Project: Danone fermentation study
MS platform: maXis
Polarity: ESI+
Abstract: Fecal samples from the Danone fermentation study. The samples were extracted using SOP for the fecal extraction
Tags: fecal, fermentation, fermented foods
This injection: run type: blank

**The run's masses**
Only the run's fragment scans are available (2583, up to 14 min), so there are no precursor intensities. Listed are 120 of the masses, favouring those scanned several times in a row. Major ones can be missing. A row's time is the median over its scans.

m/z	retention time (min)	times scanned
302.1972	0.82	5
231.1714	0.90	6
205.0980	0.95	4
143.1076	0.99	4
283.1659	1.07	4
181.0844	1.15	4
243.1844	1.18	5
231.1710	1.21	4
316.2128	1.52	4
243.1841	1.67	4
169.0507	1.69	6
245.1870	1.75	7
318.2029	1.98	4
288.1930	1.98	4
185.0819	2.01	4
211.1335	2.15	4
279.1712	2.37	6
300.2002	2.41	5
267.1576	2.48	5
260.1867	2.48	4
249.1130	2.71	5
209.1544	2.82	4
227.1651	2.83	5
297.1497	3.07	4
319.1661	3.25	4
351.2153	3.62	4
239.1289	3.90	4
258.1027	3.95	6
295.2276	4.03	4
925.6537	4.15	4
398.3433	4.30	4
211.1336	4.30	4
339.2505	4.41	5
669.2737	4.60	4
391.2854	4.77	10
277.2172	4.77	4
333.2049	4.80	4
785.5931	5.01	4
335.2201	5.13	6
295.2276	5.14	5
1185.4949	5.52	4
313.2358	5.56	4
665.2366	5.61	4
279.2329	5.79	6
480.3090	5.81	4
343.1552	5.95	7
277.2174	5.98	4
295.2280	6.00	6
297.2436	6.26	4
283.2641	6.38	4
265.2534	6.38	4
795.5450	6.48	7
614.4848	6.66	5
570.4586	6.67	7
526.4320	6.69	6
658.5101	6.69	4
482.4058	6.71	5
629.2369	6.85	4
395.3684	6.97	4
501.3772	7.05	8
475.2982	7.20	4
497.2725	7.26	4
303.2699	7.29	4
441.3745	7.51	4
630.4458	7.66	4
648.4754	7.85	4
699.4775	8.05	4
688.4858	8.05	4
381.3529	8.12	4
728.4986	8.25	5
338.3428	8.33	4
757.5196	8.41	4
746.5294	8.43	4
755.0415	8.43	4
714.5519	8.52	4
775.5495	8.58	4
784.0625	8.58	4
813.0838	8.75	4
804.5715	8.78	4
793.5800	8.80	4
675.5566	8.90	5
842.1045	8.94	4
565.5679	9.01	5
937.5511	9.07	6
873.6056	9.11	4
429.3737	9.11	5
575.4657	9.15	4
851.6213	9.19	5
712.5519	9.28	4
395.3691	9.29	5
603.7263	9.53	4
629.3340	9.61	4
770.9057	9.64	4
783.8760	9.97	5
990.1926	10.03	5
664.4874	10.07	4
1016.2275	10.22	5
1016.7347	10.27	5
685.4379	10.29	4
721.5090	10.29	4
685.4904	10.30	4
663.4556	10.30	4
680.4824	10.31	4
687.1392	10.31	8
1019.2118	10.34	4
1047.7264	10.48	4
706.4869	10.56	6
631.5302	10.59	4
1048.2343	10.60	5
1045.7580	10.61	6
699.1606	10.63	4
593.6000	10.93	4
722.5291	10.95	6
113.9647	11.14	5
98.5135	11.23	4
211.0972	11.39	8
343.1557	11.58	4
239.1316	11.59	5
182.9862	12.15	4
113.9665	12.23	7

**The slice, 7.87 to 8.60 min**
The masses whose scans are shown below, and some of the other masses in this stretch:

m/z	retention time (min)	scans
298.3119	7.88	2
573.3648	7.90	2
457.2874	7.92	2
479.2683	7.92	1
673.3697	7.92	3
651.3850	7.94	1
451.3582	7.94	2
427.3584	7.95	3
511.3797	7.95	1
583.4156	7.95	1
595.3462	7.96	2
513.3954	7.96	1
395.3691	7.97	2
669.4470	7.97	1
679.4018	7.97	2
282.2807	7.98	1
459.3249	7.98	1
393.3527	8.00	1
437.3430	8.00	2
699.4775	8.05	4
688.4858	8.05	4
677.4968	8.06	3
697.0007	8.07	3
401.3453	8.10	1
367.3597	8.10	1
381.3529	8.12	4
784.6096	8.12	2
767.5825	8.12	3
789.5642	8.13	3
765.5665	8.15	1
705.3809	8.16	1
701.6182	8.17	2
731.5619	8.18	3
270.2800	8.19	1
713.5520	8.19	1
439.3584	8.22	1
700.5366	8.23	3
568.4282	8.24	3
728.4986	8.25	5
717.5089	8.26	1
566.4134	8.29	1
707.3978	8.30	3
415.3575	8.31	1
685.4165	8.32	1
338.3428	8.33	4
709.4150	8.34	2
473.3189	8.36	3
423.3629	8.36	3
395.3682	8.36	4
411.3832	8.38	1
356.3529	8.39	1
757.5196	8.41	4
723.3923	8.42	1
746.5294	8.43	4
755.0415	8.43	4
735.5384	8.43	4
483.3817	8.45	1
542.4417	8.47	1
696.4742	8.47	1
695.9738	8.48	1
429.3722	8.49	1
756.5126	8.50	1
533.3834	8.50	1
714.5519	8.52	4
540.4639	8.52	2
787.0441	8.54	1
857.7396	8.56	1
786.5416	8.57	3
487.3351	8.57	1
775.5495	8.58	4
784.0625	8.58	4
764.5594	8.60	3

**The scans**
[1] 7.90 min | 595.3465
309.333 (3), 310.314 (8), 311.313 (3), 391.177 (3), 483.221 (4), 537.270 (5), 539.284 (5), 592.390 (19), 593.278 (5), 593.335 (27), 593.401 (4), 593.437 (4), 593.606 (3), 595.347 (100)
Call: Tentative composition C30H52NaO10+. Another ion of the same compound would help confirm this.

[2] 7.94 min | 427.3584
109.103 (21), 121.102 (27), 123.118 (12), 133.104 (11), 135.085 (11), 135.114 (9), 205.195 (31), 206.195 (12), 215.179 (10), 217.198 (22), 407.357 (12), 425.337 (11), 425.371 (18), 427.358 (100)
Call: Ion formula C29H47O2+; adduct and structure open.

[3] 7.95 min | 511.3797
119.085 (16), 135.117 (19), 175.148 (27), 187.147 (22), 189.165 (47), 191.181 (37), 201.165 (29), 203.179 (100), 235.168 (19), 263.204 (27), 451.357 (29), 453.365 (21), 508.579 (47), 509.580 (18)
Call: Ion formula C33H51O4+; adduct and structure open.
Peak formulas, by exact mass:
- m/z 451.357 C31H47O2+ (C2H4O2 lost)
- m/z 263.204 C17H27O2+
- m/z 203.179 C15H23+
- m/z 201.165 C15H21+
- m/z 191.181 C14H23+
- m/z 189.165 C14H21+
- m/z 175.148 C13H19+
- m/z 135.117 C10H15+
- m/z 119.085 C9H11+

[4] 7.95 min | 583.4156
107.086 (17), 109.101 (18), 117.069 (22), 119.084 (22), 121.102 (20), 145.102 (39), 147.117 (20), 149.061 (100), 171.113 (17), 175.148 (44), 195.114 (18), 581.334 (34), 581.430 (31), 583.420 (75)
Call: Tentative composition C40H55O3+.

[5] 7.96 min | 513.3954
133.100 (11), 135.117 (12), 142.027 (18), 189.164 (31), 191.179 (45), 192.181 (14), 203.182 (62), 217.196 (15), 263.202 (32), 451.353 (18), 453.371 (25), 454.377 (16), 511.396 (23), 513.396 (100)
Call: Ion formula C33H53O4+; adduct and structure open. Likely class: Prenol lipids.
Peak formulas, by exact mass:
- m/z 513.396 precursor
- m/z 263.202 C17H27O2+
- m/z 217.196 C16H25+
- m/z 203.182 C15H23+
- m/z 191.179 C14H23+
- m/z 189.164 C14H21+
- m/z 142.027 C6H6O4+•
- m/z 135.117 C10H15+

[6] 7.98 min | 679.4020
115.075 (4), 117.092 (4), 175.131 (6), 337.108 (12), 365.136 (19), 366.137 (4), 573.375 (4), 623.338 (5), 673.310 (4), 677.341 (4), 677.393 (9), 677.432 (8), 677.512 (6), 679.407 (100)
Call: Tentative composition C37H59O11+. This scan alone may not settle the call.

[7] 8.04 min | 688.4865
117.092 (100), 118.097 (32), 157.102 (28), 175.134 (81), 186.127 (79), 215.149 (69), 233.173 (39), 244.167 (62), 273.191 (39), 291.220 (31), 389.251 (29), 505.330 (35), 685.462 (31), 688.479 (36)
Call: Small ions: 157.102 C12H13+, 117.092 C6H13O2+.

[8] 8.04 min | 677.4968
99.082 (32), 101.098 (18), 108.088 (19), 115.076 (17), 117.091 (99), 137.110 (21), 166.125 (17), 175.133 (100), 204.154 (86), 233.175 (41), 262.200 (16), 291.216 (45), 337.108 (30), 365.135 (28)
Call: Tentative composition C40H69O8+. This scan alone may not settle the call.

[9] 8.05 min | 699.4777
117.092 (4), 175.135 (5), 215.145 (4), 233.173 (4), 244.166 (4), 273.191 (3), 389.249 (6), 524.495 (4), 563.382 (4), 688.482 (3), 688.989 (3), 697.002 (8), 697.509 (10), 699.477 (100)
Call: Unknown.

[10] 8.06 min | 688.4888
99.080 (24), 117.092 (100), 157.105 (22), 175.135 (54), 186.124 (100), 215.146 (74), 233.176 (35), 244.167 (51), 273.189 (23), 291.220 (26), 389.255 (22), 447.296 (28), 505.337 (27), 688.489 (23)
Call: No annotation.

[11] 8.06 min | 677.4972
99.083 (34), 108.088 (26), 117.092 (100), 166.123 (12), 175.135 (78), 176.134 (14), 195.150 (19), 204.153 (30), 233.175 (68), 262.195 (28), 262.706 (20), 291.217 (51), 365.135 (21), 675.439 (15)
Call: Tentative composition C40H69O8+. This scan alone may not settle the call.
Peak formulas, by exact mass:
- m/z 291.217 C15H31O5+
- m/z 262.195 C17H26O2+•
- m/z 233.175 C12H25O4+
- m/z 204.153 C14H20O+•
- m/z 117.092 C6H13O2+

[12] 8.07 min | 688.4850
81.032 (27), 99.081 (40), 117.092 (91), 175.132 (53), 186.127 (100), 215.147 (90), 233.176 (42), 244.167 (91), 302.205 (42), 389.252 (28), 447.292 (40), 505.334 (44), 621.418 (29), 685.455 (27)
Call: Small ions: 117.092 C6H13O2+, 99.081 C6H11O+.

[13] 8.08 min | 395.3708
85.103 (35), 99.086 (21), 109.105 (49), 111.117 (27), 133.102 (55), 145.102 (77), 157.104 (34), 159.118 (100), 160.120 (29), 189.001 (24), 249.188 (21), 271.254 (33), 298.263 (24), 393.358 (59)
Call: Small ions: 159.118 C12H15+, 145.102 C11H13+, 133.102 C10H13+, 111.117 C8H15+, 85.103 C6H13+.

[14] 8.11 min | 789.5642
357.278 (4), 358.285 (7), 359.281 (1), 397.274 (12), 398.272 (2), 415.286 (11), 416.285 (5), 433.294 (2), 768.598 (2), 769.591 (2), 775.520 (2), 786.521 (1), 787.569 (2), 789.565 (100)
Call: Tentative composition C48H78NaO7+.
Peak formulas, by exact mass:
- m/z 789.565 precursor
- m/z 357.278 C22H38NaO2+
Candidates for C48H78O7 [M+Na]+, with the chance of each:
- CC(CCC(=O)OC1CCC2(C)C(C1)CC(O)C1C2CCC2(C)C(C(C)CCC(=O)O)CCC12)C1CCC2C3C(O)CC4CC(O)CCC4(C)C3CCC12C 0.15
- CC(CCC(=O)OC1CCC2(C)C(CCC3C2CC(O)C2(C)C(C(C)CCC(=O)O)CCC32)C1)C1CCC2C3CCC4CC(O)CCC4(C)C3CC(O)C12C 0.07
- CC(CCC(=O)O)C1CCC2C3C(O)CC4CC(OC(=O)CCC(C)C5CCC6C7CCC8CC(O)CCC8(C)C7CC(O)C56C)CCC4(C)C3CCC12C 0.05
- CC(CCC(=O)OC1CCC2(C)C(CCC3C2CC(O)C2(C)C(C(C)CCC(=O)O)CCC32)C1)C1CCC2C3C(O)CC4CC(O)CCC4(C)C3CCC12C 0.03
- not listed 0.70

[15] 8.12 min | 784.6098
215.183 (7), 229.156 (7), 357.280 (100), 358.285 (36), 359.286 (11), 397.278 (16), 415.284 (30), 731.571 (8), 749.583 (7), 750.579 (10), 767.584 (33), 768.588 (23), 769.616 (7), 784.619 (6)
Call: Ion C48H82NO7+, likely [M+NH4]+ of C48H78O7; structure open. Likely class: Steroids and steroid derivatives.
Peak formulas, by exact mass:
- m/z 784.619 precursor
- m/z 768.588 C48H80O7+•
- m/z 767.584 C48H79O7+ (NH3 lost)
- m/z 415.284 C26H39O4+
- m/z 357.280 C24H37O2+
Candidates for C48H78O7 [M+NH4]+, with the chance of each:
- CC(CCC(=O)OC1CCC2(C)C(C1)CC(O)C1C2CCC2(C)C(C(C)CCC(=O)O)CCC12)C1CCC2C3C(O)CC4CC(O)CCC4(C)C3CCC12C 0.18
- CC(CCC(=O)OC(=O)CCC(C)C1CCC2C3C(O)CC4CC(O)CCC4(C)C3CCC12C)C1CCC2C3C(O)CC4CC(O)CCC4(C)C3CCC12C 0.16
- CC(CCC(=O)O)C1CCC2C3C(O)CC4CC(OC(=O)CCC(C)C5CCC6C7CCC8CC(O)CCC8(C)C7CC(O)C56C)CCC4(C)C3CCC12C 0.16
- CC(CCC(=O)OC1CCC2(C)C(CCC3C2CC(O)C2(C)C(C(C)CCC(=O)O)CCC32)C1)C1CCC2C3C(O)CC4CC(O)CCC4(C)C3CCC12C 0.05
- CC(CCC(=O)OC1CC2CC(O)CCC2(C)C2CCC3(C)C(C(C)CCC(=O)O)CCC3C12)C1CCC2C3C(O)CC4CC(O)CCC4(C)C3CCC12C 0.04
- not listed 0.41

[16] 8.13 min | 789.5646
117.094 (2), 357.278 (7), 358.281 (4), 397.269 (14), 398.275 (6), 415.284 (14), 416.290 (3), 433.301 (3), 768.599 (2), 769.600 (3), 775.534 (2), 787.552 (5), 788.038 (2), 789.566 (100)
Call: Comes out with scan 15, and together they fit one molecule, C48H78O7, as [M+NH4]+ there and [M+Na]+ here. So this ion is probably C48H78NaO7+.

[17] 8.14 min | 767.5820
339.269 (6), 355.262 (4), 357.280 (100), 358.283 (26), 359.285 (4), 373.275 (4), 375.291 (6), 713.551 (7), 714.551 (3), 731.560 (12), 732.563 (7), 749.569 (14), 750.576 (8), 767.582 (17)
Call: Appears at about the same time as scan 15, and the two masses fit one molecule, C48H78O7, as [M+NH4]+ there and [M+H]+ here. That would make the ion C48H79O7+.
Peak formulas, by exact mass:
- m/z 767.582 precursor
- m/z 731.560 C48H75O5+ (2 H2O lost)
- m/z 713.551 C48H73O4+ (3 H2O lost)
- m/z 375.291 C24H39O3+
- m/z 357.280 C24H37O2+
- m/z 339.269 C24H35O+

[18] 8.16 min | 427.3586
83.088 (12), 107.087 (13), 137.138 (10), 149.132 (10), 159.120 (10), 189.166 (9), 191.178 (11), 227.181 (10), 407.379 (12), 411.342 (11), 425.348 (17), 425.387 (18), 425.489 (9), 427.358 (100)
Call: Tentative composition C29H47O2+.

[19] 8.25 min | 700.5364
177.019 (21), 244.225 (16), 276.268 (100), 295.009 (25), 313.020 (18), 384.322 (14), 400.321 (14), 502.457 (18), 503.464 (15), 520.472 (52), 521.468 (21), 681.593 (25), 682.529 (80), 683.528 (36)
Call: Likely the lipid HexCer 33:2;O3 (C39H73NO9, [M+H]+).
Peak formulas, by exact mass:
- m/z 682.529 C39H72NO8+ (H2O lost)
- m/z 520.472 C33H62NO3+
- m/z 503.464 C37H59+
- m/z 502.457 C37H58+•
- m/z 276.268 C19H34N+
- m/z 177.019 C9H5O4+

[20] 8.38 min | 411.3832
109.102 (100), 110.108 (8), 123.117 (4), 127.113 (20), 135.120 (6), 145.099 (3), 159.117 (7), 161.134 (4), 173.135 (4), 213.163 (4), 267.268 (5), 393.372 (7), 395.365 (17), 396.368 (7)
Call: Ion formula C26H51O3+; adduct and structure open. Likely class: Fatty Acyls.
Peak formulas, by exact mass:
- m/z 393.372 C26H49O2+ (H2O lost)
- m/z 267.268 C18H35O+
- m/z 159.117 C12H15+
- m/z 127.113 C8H15O+
- m/z 123.117 C9H15+
- m/z 109.102 C8H13+

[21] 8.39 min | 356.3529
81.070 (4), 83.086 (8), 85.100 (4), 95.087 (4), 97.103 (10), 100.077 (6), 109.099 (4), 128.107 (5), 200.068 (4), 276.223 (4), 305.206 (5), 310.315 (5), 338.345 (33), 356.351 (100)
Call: Ion formula C22H46NO2+; adduct and structure open.
Peak formulas, by exact mass:
- m/z 356.351 precursor
- m/z 338.345 C22H44NO+ (H2O lost)
- m/z 128.107 C7H14NO+
- m/z 100.077 C5H10NO+
- m/z 97.103 C7H13+
- m/z 95.087 C7H11+
- m/z 83.086 C6H11+
- m/z 81.070 C6H9+

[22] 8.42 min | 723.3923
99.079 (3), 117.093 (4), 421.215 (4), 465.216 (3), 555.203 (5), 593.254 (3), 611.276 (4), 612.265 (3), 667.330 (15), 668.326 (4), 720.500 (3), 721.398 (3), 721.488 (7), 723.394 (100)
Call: Neutral losses: C4H8 to 667.330.

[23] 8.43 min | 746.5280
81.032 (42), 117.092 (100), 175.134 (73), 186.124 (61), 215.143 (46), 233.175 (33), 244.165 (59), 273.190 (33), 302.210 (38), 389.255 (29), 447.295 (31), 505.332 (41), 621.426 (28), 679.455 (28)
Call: No confident match or formula.

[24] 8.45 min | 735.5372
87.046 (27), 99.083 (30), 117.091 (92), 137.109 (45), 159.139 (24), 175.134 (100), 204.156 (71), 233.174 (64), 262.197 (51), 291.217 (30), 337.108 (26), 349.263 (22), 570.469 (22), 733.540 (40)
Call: Small ions: 159.139 C9H19O2+, 137.109 C8H13N2+.

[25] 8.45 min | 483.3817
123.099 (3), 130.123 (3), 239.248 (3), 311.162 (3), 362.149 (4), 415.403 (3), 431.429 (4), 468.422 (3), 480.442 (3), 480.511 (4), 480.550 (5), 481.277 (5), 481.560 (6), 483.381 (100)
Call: Tentative composition C30H52NaO3+. Another ion of the same compound would help confirm this.

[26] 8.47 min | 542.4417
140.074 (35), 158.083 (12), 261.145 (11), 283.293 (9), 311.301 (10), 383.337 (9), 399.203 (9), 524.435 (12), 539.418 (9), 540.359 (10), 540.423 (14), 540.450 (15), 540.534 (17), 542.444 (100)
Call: Neutral losses: H2O to 524.435.

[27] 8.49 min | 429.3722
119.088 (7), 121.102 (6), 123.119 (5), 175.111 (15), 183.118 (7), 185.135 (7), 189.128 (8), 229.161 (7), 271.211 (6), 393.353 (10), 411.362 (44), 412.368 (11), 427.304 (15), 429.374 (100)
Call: Tentative composition C29H49O2+.
Peak formulas, by exact mass:
- m/z 429.374 precursor
- m/z 411.362 C29H47O+ (H2O lost)
- m/z 393.353 C29H45+ (2 H2O lost)
- m/z 229.161 C16H21O+
- m/z 189.128 C13H17O+
- m/z 185.135 C14H17+
- m/z 183.118 C14H15+
- m/z 121.102 C9H13+

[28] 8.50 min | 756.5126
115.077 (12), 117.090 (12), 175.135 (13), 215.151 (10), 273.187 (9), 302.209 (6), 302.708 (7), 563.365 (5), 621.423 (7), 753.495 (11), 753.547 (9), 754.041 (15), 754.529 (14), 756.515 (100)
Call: Small ions: 115.077 C6H11O2+.

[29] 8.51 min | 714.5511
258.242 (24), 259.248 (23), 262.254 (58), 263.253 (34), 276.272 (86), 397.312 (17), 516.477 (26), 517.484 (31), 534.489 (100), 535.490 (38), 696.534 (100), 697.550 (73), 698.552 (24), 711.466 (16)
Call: Ion C40H76NO9+, likely [M+H]+ of C40H75NO9; structure open.
Peak formulas, by exact mass:
- m/z 697.550 C40H75NO8+•
- m/z 534.489 C34H64NO3+
- m/z 517.484 C31H65O5+
- m/z 276.272 C19H34N+
- m/z 262.254 C18H32N+
- m/z 258.242 C15H32NO2+

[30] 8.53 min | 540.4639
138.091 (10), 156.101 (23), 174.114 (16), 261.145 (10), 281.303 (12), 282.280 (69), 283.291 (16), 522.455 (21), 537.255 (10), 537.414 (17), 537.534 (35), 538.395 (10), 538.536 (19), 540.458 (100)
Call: Neutral losses: H2O to 522.455.

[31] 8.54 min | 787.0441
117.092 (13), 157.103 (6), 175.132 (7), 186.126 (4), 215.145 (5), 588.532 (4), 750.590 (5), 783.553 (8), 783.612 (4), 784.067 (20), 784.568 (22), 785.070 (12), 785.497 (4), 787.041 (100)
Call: Small ions: 157.103 C12H13+, 117.092 C6H13O2+.

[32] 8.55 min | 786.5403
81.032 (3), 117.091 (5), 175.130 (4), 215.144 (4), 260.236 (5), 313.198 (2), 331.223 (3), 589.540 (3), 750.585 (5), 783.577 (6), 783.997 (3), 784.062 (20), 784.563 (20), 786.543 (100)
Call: Tentative composition C46H77NO7P+. This scan alone may not settle the call.

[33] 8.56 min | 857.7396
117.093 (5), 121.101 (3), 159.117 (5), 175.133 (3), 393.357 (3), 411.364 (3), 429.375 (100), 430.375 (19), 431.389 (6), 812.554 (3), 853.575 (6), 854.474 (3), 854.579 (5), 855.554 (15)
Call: Tentative composition C58H97O4+. Likely class: Steroids and steroid derivatives.
Peak formulas, by exact mass:
- m/z 431.389 C29H51O2+
- m/z 429.375 C29H49O2+
- m/z 159.117 C12H15+

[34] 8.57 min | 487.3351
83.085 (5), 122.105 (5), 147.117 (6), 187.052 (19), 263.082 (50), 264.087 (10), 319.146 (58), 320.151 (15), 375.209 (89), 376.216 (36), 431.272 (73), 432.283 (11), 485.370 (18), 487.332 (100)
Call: Ion C30H48O3P+, likely [M+H]+ of C30H47O3P; structure open. Likely class: Benzene and substituted derivatives.
Peak formulas, by exact mass:
- m/z 487.332 precursor
- m/z 432.283 C26H41O3P+•
- m/z 431.272 C26H40O3P+ (C4H8 lost)
- m/z 375.209 C22H32O3P+
- m/z 319.146 C18H24O3P+
- m/z 187.052 C8H12O3P+
- m/z 147.117 C11H15+
- m/z 83.085 C6H11+
Candidates for C30H47O3P [M+H]+, with the chance of each:
- CCP(=O)(Oc1ccc(C(C)(C)C)cc1C(C)(C)C)Oc1ccc(C(C)(C)C)cc1C(C)(C)C (in silico) 0.13
- bis(2,4-ditert-butylphenyl) ethyl phosphite, CCOP(Oc1ccc(C(C)(C)C)cc1C(C)(C)C)Oc1ccc(C(C)(C)C)cc1C(C)(C)C 0.06
- bis(2,4-ditert-butyl-6-methylphenyl) hydrogen phosphite, Cc1cc(C(C)(C)C)cc(C(C)(C)C)c1OP(O)Oc1c(C)cc(C(C)(C)C)cc1C(C)(C)C 0.04
- not listed 0.77

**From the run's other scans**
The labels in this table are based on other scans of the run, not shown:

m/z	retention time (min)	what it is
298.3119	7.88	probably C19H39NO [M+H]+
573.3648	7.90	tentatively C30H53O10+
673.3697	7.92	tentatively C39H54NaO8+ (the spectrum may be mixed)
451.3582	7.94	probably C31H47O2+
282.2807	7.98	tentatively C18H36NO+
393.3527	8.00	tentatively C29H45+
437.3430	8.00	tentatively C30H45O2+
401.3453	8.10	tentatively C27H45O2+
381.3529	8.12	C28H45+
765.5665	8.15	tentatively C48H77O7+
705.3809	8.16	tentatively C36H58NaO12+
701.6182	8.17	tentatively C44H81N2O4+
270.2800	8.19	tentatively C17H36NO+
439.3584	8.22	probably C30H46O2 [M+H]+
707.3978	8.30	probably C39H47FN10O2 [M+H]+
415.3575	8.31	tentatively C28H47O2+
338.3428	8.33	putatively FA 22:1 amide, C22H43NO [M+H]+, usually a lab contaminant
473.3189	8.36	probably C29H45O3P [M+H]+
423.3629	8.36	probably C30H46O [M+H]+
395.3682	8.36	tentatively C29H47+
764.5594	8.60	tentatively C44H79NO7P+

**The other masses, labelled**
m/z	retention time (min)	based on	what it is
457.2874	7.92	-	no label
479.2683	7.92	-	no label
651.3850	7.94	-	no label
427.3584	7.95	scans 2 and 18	probably C29H47O2+
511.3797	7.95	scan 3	C33H51O4+
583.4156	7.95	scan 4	tentatively C40H55O3+
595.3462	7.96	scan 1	tentatively C30H52NaO10+
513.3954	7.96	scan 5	C33H53O4+
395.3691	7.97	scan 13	no label
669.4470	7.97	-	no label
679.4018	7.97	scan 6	tentatively C37H59O11+
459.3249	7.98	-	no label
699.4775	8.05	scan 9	no label
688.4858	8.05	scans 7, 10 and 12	no label
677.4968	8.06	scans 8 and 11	tentatively C40H69O8+
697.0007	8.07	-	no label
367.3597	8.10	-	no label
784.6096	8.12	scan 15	probably C48H78O7 [M+NH4]+
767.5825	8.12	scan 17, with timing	probably [M+H]+ of the molecule that gives 784.6096 (C48H78O7)
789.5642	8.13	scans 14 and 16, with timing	probably [M+Na]+ of the molecule that gives 784.6096 (C48H78O7)
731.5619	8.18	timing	probably [M+H-2H2O]+ of the molecule that gives 784.6096 (C48H78O7)
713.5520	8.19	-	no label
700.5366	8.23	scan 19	likely HexCer 33:2;O3, C39H73NO9 [M+H]+
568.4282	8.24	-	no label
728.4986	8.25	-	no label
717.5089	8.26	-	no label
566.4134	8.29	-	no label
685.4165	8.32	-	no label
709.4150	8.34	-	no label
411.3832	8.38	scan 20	C26H51O3+
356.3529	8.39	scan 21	C22H46NO2+
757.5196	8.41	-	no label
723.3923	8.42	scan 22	no label
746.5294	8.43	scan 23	no label
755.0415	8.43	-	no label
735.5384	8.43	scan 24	no label
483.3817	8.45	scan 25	tentatively C30H52NaO3+
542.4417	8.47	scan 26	no label
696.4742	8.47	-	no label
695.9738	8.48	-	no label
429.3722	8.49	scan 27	tentatively C29H49O2+
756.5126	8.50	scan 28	no label
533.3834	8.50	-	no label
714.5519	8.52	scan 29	probably C40H75NO9 [M+H]+
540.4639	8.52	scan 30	no label
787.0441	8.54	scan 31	no label
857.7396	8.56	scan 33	tentatively C58H97O4+
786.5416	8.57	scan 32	tentatively C46H77NO7P+
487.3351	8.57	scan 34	probably C30H47O3P [M+H]+
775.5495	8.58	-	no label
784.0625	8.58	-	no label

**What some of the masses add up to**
- At 8.12 min, 4 masses probably come from one molecule, C48H78O7: 784.6096 [M+NH4]+, 767.5825 [M+H]+, 789.5642 [M+Na]+ and 731.5619 [M+H-2H2O]+.